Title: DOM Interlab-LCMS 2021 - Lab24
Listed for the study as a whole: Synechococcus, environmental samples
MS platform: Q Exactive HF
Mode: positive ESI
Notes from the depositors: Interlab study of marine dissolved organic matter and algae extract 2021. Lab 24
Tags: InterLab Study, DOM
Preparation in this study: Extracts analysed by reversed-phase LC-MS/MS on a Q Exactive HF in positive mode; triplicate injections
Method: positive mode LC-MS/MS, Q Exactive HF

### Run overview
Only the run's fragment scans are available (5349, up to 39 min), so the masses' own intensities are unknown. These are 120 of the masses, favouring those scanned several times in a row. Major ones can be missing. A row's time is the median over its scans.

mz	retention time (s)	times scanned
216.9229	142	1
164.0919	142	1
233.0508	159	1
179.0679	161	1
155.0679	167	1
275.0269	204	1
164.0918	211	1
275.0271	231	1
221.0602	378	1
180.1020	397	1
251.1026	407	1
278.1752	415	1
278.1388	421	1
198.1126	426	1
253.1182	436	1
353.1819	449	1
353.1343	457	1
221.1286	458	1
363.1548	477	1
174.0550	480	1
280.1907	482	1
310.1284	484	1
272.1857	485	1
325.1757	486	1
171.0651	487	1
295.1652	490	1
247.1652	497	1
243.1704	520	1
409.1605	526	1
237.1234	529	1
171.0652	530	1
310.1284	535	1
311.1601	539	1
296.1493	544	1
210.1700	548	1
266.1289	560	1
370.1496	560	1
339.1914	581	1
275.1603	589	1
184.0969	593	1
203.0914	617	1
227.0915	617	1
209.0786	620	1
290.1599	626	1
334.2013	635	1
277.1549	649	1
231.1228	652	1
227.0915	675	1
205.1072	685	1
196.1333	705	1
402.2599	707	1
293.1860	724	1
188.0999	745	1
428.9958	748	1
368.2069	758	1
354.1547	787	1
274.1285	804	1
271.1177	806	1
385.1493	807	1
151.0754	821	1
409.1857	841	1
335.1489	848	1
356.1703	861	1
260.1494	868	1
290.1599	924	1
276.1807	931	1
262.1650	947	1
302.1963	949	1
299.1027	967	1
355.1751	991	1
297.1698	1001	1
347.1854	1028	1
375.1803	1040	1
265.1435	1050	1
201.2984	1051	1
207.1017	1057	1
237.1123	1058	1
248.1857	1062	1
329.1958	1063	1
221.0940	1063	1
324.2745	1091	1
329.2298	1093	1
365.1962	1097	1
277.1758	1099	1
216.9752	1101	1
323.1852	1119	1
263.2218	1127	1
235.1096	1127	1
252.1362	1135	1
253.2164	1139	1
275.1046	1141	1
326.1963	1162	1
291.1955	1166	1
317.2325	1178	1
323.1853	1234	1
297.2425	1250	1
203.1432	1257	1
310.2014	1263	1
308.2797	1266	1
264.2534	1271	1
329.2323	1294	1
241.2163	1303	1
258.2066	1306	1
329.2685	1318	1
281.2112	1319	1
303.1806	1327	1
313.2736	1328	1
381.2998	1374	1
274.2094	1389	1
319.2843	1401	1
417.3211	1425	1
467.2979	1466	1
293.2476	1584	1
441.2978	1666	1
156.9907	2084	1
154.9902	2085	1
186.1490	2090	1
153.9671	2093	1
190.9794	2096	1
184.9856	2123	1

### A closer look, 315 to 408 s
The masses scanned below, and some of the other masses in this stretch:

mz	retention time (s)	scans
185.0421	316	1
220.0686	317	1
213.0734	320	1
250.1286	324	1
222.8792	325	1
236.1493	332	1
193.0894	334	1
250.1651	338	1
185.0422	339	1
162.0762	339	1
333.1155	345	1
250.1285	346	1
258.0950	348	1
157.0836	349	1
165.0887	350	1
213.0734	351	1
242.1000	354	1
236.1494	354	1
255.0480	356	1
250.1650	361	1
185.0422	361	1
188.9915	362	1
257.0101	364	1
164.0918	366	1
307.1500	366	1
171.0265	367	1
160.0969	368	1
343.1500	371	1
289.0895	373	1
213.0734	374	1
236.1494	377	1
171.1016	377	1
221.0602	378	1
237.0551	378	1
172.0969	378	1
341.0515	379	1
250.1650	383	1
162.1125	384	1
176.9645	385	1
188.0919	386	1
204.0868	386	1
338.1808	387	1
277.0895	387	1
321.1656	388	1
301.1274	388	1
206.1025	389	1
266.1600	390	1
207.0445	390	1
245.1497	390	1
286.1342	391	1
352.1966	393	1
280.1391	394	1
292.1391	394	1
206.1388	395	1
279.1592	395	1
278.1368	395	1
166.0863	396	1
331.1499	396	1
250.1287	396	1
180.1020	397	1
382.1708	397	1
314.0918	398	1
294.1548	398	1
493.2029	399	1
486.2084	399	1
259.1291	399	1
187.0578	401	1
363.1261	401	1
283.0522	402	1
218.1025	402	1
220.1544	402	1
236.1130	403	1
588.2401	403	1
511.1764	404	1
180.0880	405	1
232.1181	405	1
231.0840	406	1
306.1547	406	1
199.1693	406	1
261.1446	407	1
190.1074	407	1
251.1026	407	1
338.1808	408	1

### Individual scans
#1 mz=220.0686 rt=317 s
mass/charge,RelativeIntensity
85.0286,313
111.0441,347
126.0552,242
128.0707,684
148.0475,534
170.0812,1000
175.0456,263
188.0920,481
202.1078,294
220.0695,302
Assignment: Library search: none. No confident formula. Low-mass fragments fit 128.0707 C6H10NO2+, 126.0552 C6H8NO2+, 111.0441 C6H7O2+, 85.0286 C4H5O2+.

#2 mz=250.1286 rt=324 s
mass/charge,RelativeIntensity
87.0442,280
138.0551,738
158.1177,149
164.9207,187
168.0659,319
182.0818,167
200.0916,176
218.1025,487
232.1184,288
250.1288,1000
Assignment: Ion C10H20NO6+, likely [M+H]+ of C10H19NO6; structure open. Class: Organooxygen compounds.
Annotated peaks:
- 87.0442 = C4H7O2+
- 138.0551 = C7H8NO2+
- 158.1177 = C8H16NO2+
- 168.0659 = C8H10NO3+
- 182.0818 = C9H12NO3+
- 200.0916 = C9H14NO4+
- 218.1025 = C9H16NO5+
- 232.1184 = C10H18NO5+
- 250.1288 = C10H20NO6+ precursor

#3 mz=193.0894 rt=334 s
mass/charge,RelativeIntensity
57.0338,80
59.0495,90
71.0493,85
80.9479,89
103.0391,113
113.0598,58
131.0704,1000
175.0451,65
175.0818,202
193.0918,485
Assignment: Tentative composition C8H17O3S+.
Annotated peaks:
- 57.0338 = C3H5O+
- 59.0495 = C3H7O+
- 71.0493 = C4H7O+
- 103.0391 = C4H7O3+
- 113.0598 = C6H9O2+
- 131.0704 = C6H11O3+
- 193.0918 = C8H17O3S+ precursor

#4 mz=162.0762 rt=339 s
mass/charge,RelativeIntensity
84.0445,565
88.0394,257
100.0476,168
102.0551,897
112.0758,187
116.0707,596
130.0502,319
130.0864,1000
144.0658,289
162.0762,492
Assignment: Ion C6H12NO4+, likely [M+H]+ of C6H11NO4; structure open.
Annotated peaks:
- 84.0445 = C4H6NO+
- 88.0394 = C3H6NO2+
- 102.0551 = C4H8NO2+
- 116.0707 = C5H10NO2+
- 130.0502 = C5H8NO3+
- 144.0658 = C6H10NO3+
- 162.0762 = C6H12NO4+ precursor

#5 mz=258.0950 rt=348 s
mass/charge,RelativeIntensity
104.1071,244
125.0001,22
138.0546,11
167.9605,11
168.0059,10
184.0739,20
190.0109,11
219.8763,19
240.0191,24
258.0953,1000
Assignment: [M+Na]+ of C9H17NO6; a weak lead is Methyl 2-acetamido-2-deoxy-glucopyranoside, COC1OC(CO)C(O)C(O)C1NC(C)=O or something close to it. Class: Organooxygen compounds. Another ion of the same compound would help confirm this.
Annotated peaks:
- 104.1071 = C5H14NO+
- 138.0546 = C7H8NO2+
- 258.0953 = C9H17NNaO6+ precursor

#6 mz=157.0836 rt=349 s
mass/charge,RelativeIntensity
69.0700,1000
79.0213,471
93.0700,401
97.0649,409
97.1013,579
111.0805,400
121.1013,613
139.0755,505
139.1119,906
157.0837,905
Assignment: Ion C6H14NaO3+, likely [M+Na]+ of C6H14O3; structure open.

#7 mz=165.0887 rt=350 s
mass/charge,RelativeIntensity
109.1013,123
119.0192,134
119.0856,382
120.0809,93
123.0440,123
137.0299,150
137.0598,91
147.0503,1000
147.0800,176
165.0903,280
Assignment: Tentative composition C10H13O2+.

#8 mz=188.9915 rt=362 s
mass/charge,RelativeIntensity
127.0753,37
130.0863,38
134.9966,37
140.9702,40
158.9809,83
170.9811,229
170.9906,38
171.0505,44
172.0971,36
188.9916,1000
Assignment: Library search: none. No confident formula. Neutral losses: H2O to 170.9811, CH2O to 158.9809.

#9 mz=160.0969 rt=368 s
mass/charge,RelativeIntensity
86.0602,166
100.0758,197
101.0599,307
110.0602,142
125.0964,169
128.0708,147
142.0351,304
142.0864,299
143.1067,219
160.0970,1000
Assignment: Ion C7H14NO3+, likely [M+H]+ of C7H13NO3; structure open.
Annotated peaks:
- 86.0602 = C4H8NO+
- 100.0758 = C5H10NO+
- 101.0599 = C5H9O2+
- 110.0602 = C6H8NO+
- 128.0708 = C6H10NO2+
- 142.0864 = C7H12NO2+
- 160.0970 = C7H14NO3+ precursor

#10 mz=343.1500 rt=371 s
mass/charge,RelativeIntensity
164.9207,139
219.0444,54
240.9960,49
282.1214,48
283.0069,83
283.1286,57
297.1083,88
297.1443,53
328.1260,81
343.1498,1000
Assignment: Tentative composition C15H23N2O7+. This spectrum alone may not be enough to confirm it.

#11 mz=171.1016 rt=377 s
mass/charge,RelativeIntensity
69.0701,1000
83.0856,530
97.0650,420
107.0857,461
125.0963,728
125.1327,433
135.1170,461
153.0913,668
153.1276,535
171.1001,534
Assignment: The ion is C9H15O3+.
Annotated peaks:
- 69.0701 = C5H9+
- 83.0856 = C6H11+
- 97.0650 = C6H9O+
- 107.0857 = C8H11+
- 125.0963 = C8H13O+
- 153.0913 = C9H13O2+
- 171.1001 = C9H15O3+ precursor

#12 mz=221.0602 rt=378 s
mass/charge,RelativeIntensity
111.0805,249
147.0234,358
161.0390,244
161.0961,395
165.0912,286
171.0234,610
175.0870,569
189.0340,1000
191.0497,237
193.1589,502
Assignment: Likely metal adduct ion.

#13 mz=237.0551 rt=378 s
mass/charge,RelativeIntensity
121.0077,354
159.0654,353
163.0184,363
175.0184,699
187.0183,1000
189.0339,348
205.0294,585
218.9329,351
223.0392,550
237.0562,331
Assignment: Likely metal adduct ion.

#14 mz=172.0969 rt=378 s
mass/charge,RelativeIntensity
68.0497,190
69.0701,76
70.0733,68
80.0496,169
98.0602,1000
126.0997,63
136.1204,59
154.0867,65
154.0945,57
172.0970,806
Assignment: The ion is C8H14NO3+.
Annotated peaks:
- 68.0497 = C4H6N+
- 69.0701 = C5H9+
- 80.0496 = C5H6N+
- 98.0602 = C5H8NO+
- 154.0867 = C8H12NO2+
- 172.0970 = C8H14NO3+ precursor

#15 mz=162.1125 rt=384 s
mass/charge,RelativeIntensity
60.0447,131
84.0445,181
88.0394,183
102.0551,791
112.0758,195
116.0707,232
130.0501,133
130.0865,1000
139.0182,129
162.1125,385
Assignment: The ion is C7H16NO3+.
Annotated peaks:
- 60.0447 = C2H6NO+
- 84.0445 = C4H6NO+
- 88.0394 = C3H6NO2+
- 102.0551 = C4H8NO2+
- 112.0758 = C6H10NO+
- 116.0707 = C5H10NO2+
- 130.0865 = C6H12NO2+
- 162.1125 = C7H16NO3+ precursor

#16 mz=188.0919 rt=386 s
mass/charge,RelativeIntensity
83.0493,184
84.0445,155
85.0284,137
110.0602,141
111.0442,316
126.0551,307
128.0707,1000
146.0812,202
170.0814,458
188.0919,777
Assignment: The ion is C8H14NO4+. Class: Organooxygen compounds. Possibly formed in the source.
Annotated peaks:
- 83.0493 = C5H7O+
- 84.0445 = C4H6NO+
- 85.0284 = C4H5O2+
- 110.0602 = C6H8NO+
- 111.0442 = C6H7O2+
- 126.0551 = C6H8NO2+
- 128.0707 = C6H10NO2+
- 146.0812 = C6H12NO3+
- 170.0814 = C8H12NO3+
- 188.0919 = C8H14NO4+ precursor

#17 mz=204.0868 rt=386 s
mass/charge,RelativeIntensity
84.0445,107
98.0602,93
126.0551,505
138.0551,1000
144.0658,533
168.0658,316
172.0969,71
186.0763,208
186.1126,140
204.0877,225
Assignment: The ion is C8H14NO5+.
Annotated peaks:
- 84.0445 = C4H6NO+
- 98.0602 = C5H8NO+
- 126.0551 = C6H8NO2+
- 138.0551 = C7H8NO2+
- 144.0658 = C6H10NO3+
- 168.0658 = C8H10NO3+
- 186.0763 = C8H12NO4+
- 204.0877 = C8H14NO5+ precursor

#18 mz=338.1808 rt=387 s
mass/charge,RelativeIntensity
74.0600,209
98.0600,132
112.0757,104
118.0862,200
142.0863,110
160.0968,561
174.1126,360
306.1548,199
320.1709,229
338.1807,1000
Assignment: The ion is C14H28NO8+.
Annotated peaks:
- 74.0600 = C3H8NO+
- 98.0600 = C5H8NO+
- 112.0757 = C6H10NO+
- 118.0862 = C5H12NO2+
- 142.0863 = C7H12NO2+
- 160.0968 = C7H14NO3+
- 174.1126 = C8H16NO3+
- 306.1548 = C13H24NO7+
- 320.1709 = C14H26NO7+
- 338.1807 = C14H28NO8+ precursor

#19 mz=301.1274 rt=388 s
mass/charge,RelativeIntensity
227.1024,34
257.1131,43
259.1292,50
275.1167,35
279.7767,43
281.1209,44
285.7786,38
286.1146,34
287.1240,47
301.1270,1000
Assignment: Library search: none. No confident formula. Neutral losses: HF to 281.1209.

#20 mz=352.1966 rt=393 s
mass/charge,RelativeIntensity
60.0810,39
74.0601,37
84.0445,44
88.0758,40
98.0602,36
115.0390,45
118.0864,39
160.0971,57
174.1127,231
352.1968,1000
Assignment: The ion is C15H30NO8+.
Annotated peaks:
- 60.0810 = C3H10N+
- 74.0601 = C3H8NO+
- 84.0445 = C4H6NO+
- 88.0758 = C4H10NO+
- 98.0602 = C5H8NO+
- 115.0390 = C5H7O3+
- 118.0864 = C5H12NO2+
- 160.0971 = C7H14NO3+
- 174.1127 = C8H16NO3+
- 352.1968 = C15H30NO8+ precursor

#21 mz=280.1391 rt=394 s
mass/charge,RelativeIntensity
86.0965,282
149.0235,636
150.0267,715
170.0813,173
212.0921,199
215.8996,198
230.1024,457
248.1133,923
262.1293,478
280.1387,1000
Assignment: Ion C11H22NO7+, likely [M+H]+ of C11H21NO7; structure open.
Annotated peaks:
- 86.0965 = C5H12N+
- 149.0235 = C8H5O3+
- 170.0813 = C8H12NO3+
- 212.0921 = C10H14NO4+
- 230.1024 = C10H16NO5+
- 248.1133 = C10H18NO6+
- 262.1293 = C11H20NO6+
- 280.1387 = C11H22NO7+ precursor

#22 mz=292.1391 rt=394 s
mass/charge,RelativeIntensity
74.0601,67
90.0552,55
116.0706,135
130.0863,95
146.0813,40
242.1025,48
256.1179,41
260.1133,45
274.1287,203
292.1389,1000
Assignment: The ion is C12H22NO7+.
Annotated peaks:
- 74.0601 = C3H8NO+
- 90.0552 = C3H8NO2+
- 116.0706 = C5H10NO2+
- 130.0863 = C6H12NO2+
- 146.0813 = C6H12NO3+
- 242.1025 = C11H16NO5+
- 256.1179 = C12H18NO5+
- 260.1133 = C11H18NO6+
- 274.1287 = C12H20NO6+
- 292.1389 = C12H22NO7+ precursor

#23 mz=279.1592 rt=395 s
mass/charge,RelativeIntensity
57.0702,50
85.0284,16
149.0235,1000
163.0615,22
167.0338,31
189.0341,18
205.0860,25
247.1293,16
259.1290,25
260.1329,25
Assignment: [M+H]+ of C16H22O4; a weak lead is MEHP, CCCCC(CC)COC(=O)c1ccccc1C(=O)O or something close to it. Class: Benzene and substituted derivatives.
Ranked candidates for C16H22O4 [M+H]+:
- 0.32 MEHP, CCCCC(CC)COC(=O)c1ccccc1C(=O)O
- 0.04 Octyl hydrogen phthalate, CCCCCCCCOC(=O)c1ccccc1C(=O)O
- 0.64 other
Annotated peaks:
- 57.0702 = C4H9+
- 149.0235 = C8H5O3+

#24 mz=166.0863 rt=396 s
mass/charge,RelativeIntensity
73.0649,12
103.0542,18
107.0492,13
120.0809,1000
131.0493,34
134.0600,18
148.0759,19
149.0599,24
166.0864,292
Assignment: The ion is C9H12NO2+. Possibly formed in the source.
Annotated peaks:
- 120.0809 = C8H10N+
- 166.0864 = C9H12NO2+ precursor

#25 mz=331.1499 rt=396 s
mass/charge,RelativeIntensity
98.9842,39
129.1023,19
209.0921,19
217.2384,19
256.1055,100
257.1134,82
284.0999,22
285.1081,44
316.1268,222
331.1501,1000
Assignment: Ion C14H23N2O7+, likely [M+H]+ of C14H22N2O7; structure open. Class: Carboxylic acids and derivatives.
Annotated peaks:
- 129.1023 = C6H13N2O+
- 209.0921 = C10H13N2O3+
- 256.1055 = C11H16N2O5+•
- 257.1134 = C11H17N2O5+
- 285.1081 = C12H17N2O6+
- 316.1268 = C13H20N2O7+•
- 331.1501 = C14H23N2O7+ precursor

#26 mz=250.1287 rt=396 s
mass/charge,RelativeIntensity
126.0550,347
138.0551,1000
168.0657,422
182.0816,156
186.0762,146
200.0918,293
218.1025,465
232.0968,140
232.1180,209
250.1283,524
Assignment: Ion C10H20NO6+, likely [M+H]+ of C10H19NO6; structure open. Class: Organooxygen compounds.
Annotated peaks:
- 126.0550 = C6H8NO2+
- 138.0551 = C7H8NO2+
- 168.0657 = C8H10NO3+
- 182.0816 = C9H12NO3+
- 186.0762 = C8H12NO4+
- 200.0918 = C9H14NO4+
- 218.1025 = C9H16NO5+
- 232.1180 = C10H18NO5+
- 250.1283 = C10H20NO6+ precursor

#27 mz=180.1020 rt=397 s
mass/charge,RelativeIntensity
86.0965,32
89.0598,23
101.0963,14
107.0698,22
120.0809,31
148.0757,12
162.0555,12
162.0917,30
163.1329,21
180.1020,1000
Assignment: The ion is C10H14NO2+.
Annotated peaks:
- 120.0809 = C8H10N+
- 148.0757 = C9H10NO+
- 162.0917 = C10H12NO+
- 180.1020 = C10H14NO2+ precursor

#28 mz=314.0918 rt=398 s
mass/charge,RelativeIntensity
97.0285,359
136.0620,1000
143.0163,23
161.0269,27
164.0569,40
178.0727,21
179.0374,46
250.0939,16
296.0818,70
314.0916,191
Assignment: Level 2: 5'-Deoxy-5'-(methylsulfinyl)adenosine | C11H15N5O4S | [M+H]+ | CS(=O)CC1OC(n2cnc3c(N)ncnc32)C(O)C1O. Class: 5'-deoxyribonucleosides.
Annotated peaks:
- 97.0285 = C5H5O2+
- 136.0620 = C5H6N5+ protonated adenine
- 143.0163 = C6H7O2S+
- 164.0569 = C6H6N5O+
- 178.0727 = C7H8N5O+
- 314.0916 = C11H16N5O4S+ precursor

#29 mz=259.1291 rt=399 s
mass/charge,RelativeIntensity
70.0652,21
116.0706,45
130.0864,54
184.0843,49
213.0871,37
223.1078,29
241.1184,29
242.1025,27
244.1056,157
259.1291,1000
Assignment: Ion C11H19N2O5+, likely [M+H]+ of C11H18N2O5; structure open. Class: Carboxylic acids and derivatives.
Annotated peaks:
- 70.0652 = C4H8N+
- 116.0706 = C5H10NO2+
- 130.0864 = C6H12NO2+
- 184.0843 = C8H12N2O3+•
- 213.0871 = C9H13N2O4+
- 223.1078 = C11H15N2O3+
- 241.1184 = C11H17N2O4+
- 242.1025 = C11H16NO5+
- 244.1056 = C10H16N2O5+•
- 259.1291 = C11H19N2O5+ precursor

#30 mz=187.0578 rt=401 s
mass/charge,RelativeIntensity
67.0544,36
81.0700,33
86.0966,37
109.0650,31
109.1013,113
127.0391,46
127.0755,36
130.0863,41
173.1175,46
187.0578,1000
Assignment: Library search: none. No confident formula.

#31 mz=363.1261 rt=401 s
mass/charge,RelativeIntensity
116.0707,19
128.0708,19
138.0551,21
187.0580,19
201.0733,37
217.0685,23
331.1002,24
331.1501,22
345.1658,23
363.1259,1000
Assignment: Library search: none. No confident formula. Neutral losses: CH4O to 331.1002, C6H10O4 to 217.0685, C6H10O5 to 201.0733. Low-mass fragments fit 138.0551 C7H8NO2+, 128.0708 C6H10NO2+, 116.0707 C5H10NO2+.

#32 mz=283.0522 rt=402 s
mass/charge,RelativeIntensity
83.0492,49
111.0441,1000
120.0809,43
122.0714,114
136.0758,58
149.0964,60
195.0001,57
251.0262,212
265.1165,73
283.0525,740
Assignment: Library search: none. Tentative formulas, best first: C17H12ClO2+ 0.50. Under C17H12ClO2+: assigned ions: 251.0262 C16H8ClO+, 111.0441 C6H7O2+, 83.0492 C5H7O+. Neutral losses: CH4O to 251.0262.

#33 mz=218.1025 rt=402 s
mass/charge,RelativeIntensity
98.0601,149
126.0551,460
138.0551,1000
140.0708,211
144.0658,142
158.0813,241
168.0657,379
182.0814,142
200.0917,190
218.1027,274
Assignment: The ion is C9H16NO5+.
Annotated peaks:
- 98.0601 = C5H8NO+
- 126.0551 = C6H8NO2+
- 138.0551 = C7H8NO2+
- 140.0708 = C7H10NO2+
- 144.0658 = C6H10NO3+
- 158.0813 = C7H12NO3+
- 168.0657 = C8H10NO3+
- 182.0814 = C9H12NO3+
- 200.0917 = C9H14NO4+
- 218.1027 = C9H16NO5+ precursor

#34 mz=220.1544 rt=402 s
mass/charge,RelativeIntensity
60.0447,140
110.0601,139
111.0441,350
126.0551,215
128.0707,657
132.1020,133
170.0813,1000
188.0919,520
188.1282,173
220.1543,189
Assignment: Ion C10H22NO4+, likely [M+H]+ of C10H21NO4; structure open.

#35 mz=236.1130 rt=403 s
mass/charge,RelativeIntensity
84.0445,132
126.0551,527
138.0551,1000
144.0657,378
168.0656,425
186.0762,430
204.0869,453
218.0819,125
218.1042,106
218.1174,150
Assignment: Likely Methyl 2-acetamido-2-deoxy-glucopyranoside, COC1OC(CO)C(O)C(O)C1NC(C)=O or a close isomer (C9H17NO6, [M+H]+). Class: Organooxygen compounds.
Annotated peaks:
- 84.0445 = C4H6NO+
- 126.0551 = C6H8NO2+
- 138.0551 = C7H8NO2+
- 144.0657 = C6H10NO3+
- 168.0656 = C8H10NO3+
- 186.0762 = C8H12NO4+
- 204.0869 = C8H14NO5+

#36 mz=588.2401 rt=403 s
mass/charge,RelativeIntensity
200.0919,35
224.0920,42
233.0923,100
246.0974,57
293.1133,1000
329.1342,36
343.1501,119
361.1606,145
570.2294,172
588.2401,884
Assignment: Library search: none. Tentative formulas, best first: C25H38N3O13+ 0.39. Neutral losses: H2O to 570.2294.

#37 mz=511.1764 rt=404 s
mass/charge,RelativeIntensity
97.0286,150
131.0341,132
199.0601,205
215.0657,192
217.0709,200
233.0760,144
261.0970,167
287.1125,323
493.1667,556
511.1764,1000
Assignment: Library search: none. No confident formula. Neutral losses: H2O to 493.1667. Low-mass fragments fit 131.0341 C5H7O4+, 97.0286 C5H5O2+.

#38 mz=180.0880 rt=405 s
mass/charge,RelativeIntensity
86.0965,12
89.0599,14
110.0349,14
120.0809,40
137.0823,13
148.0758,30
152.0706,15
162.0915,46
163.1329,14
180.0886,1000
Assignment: Tentative composition C7H10N5O+. This spectrum alone may not be enough to confirm it.

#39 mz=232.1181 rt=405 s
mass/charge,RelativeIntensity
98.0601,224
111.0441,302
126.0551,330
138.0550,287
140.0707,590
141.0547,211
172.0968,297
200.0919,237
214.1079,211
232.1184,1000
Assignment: The ion is C10H18NO5+.
Annotated peaks:
- 98.0601 = C5H8NO+
- 111.0441 = C6H7O2+
- 126.0551 = C6H8NO2+
- 138.0550 = C7H8NO2+
- 140.0707 = C7H10NO2+
- 141.0547 = C7H9O3+
- 172.0968 = C8H14NO3+
- 200.0919 = C9H14NO4+
- 214.1079 = C10H16NO4+
- 232.1184 = C10H18NO5+ precursor

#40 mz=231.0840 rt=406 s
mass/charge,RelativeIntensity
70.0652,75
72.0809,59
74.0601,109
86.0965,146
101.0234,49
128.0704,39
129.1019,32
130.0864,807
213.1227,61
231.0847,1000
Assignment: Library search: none. No confident formula. Low-mass fragments fit 74.0601 C3H8NO+, 72.0809 C4H10N+, 70.0652 C4H8N+.

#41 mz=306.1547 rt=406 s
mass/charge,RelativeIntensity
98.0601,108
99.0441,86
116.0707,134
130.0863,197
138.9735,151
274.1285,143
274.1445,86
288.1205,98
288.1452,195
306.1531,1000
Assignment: Ion C13H24NO7+, likely [M+H]+ of C13H23NO7; structure open.
Annotated peaks:
- 98.0601 = C5H8NO+
- 99.0441 = C5H7O2+
- 116.0707 = C5H10NO2+
- 130.0863 = C6H12NO2+
- 274.1285 = C12H20NO6+
- 288.1205 = C13H20O7+•
- 288.1452 = C13H22NO6+
- 306.1531 = C13H24NO7+ precursor

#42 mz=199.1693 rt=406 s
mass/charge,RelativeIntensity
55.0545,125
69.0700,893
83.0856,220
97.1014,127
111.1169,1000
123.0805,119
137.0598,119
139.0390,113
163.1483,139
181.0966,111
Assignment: [M+H]+ of C12H22O2; a weak lead is 5-Dodecanolide, CCCCCCCC1CCCC(=O)O1 or something close to it. Class: Lactones.
Ranked candidates for C12H22O2 [M+H]+:
- 0.32 5-Dodecanolide, CCCCCCCC1CCCC(=O)O1
- 0.05 5,5-dibutyloxolan-2-one, CCCCC1(CCCC)CCC(=O)O1
- 0.63 other
Annotated peaks:
- 55.0545 = C4H7+
- 69.0700 = C5H9+
- 83.0856 = C6H11+
- 97.1014 = C7H13+
- 111.1169 = C8H15+
- 163.1483 = C12H19+

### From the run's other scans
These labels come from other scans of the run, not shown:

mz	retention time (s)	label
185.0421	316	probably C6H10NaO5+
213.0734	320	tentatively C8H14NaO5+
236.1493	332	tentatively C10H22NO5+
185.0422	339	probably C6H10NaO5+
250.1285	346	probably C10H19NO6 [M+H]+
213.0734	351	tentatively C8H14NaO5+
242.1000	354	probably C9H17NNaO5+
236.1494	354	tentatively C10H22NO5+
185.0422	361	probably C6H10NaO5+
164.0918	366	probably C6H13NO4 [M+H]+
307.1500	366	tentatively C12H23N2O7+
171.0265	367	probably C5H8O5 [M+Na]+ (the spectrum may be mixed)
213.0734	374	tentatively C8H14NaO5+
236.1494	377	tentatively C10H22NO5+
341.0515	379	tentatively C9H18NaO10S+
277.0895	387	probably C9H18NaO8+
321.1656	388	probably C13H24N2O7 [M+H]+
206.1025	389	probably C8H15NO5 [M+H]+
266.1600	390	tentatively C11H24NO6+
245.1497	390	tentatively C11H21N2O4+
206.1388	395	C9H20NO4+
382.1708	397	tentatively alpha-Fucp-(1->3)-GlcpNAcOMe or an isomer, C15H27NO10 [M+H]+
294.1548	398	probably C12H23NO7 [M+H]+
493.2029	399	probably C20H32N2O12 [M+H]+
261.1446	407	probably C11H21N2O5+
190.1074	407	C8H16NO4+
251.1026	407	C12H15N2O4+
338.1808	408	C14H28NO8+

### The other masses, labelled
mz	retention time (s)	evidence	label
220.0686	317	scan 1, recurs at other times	unknown (perhaps background, or a peak's tail)
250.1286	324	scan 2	probably C10H19NO6 [M+H]+
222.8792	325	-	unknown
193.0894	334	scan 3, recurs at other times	tentatively C8H17O3S+ (perhaps background, or a peak's tail)
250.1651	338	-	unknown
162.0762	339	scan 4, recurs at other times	probably C6H11NO4 [M+H]+ (perhaps background, or a peak's tail)
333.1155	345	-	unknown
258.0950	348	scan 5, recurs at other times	tentatively Methyl 2-acetamido-2-deoxy-glucopyranoside or an isomer, C9H17NO6 [M+Na]+ (perhaps background, or a peak's tail)
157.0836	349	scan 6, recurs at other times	probably C6H14O3 [M+Na]+ (perhaps background, or a peak's tail)
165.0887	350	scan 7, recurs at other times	tentatively C10H13O2+ (perhaps background, or a peak's tail)
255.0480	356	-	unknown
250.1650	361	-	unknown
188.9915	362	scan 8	unknown
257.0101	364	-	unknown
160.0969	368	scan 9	probably C7H13NO3 [M+H]+
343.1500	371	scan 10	tentatively C15H23N2O7+
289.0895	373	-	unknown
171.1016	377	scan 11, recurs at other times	C9H15O3+ (perhaps background, or a peak's tail)
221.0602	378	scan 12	probably a metal adduct ion
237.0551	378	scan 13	probably a metal adduct ion
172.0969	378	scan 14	C8H14NO3+
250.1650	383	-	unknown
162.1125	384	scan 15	C7H16NO3+
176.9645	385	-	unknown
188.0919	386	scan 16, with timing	probably [M+H-H2O]+ of the molecule that gives 206.1025 (C8H15NO5)
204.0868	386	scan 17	C8H14NO5+
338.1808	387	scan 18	C14H28NO8+
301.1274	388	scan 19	unknown
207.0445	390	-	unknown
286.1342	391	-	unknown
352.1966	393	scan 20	C15H30NO8+
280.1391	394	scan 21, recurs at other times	probably C11H21NO7 [M+H]+ (perhaps background, or a peak's tail)
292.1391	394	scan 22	C12H22NO7+
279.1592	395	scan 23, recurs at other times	tentatively MEHP or an isomer, C16H22O4 [M+H]+, usually a lab contaminant (perhaps background, or a peak's tail)
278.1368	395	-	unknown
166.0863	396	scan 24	C9H12NO2+
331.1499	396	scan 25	probably C14H22N2O7 [M+H]+
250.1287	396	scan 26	probably C10H19NO6 [M+H]+
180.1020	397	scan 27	C10H14NO2+
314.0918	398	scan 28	putatively 5'-Deoxy-5'-(methylsulfinyl)adenosine, C11H15N5O4S [M+H]+
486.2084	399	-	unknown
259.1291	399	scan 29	probably C11H18N2O5 [M+H]+
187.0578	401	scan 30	unknown
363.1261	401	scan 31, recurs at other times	unknown (perhaps background, or a peak's tail)
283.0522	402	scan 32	unknown
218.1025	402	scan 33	C9H16NO5+
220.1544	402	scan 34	probably C10H21NO4 [M+H]+
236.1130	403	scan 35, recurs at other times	likely Methyl 2-acetamido-2-deoxy-glucopyranoside or an isomer, C9H17NO6 [M+H]+ (perhaps background, or a peak's tail)
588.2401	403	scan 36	unknown
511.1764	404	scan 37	unknown
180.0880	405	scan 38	tentatively C7H10N5O+
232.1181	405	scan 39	C10H18NO5+
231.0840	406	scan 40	unknown
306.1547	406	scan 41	probably C13H23NO7 [M+H]+
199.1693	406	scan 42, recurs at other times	tentatively 5-Dodecanolide or an isomer, C12H22O2 [M+H]+ (perhaps background, or a peak's tail)

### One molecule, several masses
- At 389 s, 2 masses probably come from one molecule, C8H15NO5: 206.1025 [M+H]+ and 188.0919 [M+H-H2O]+.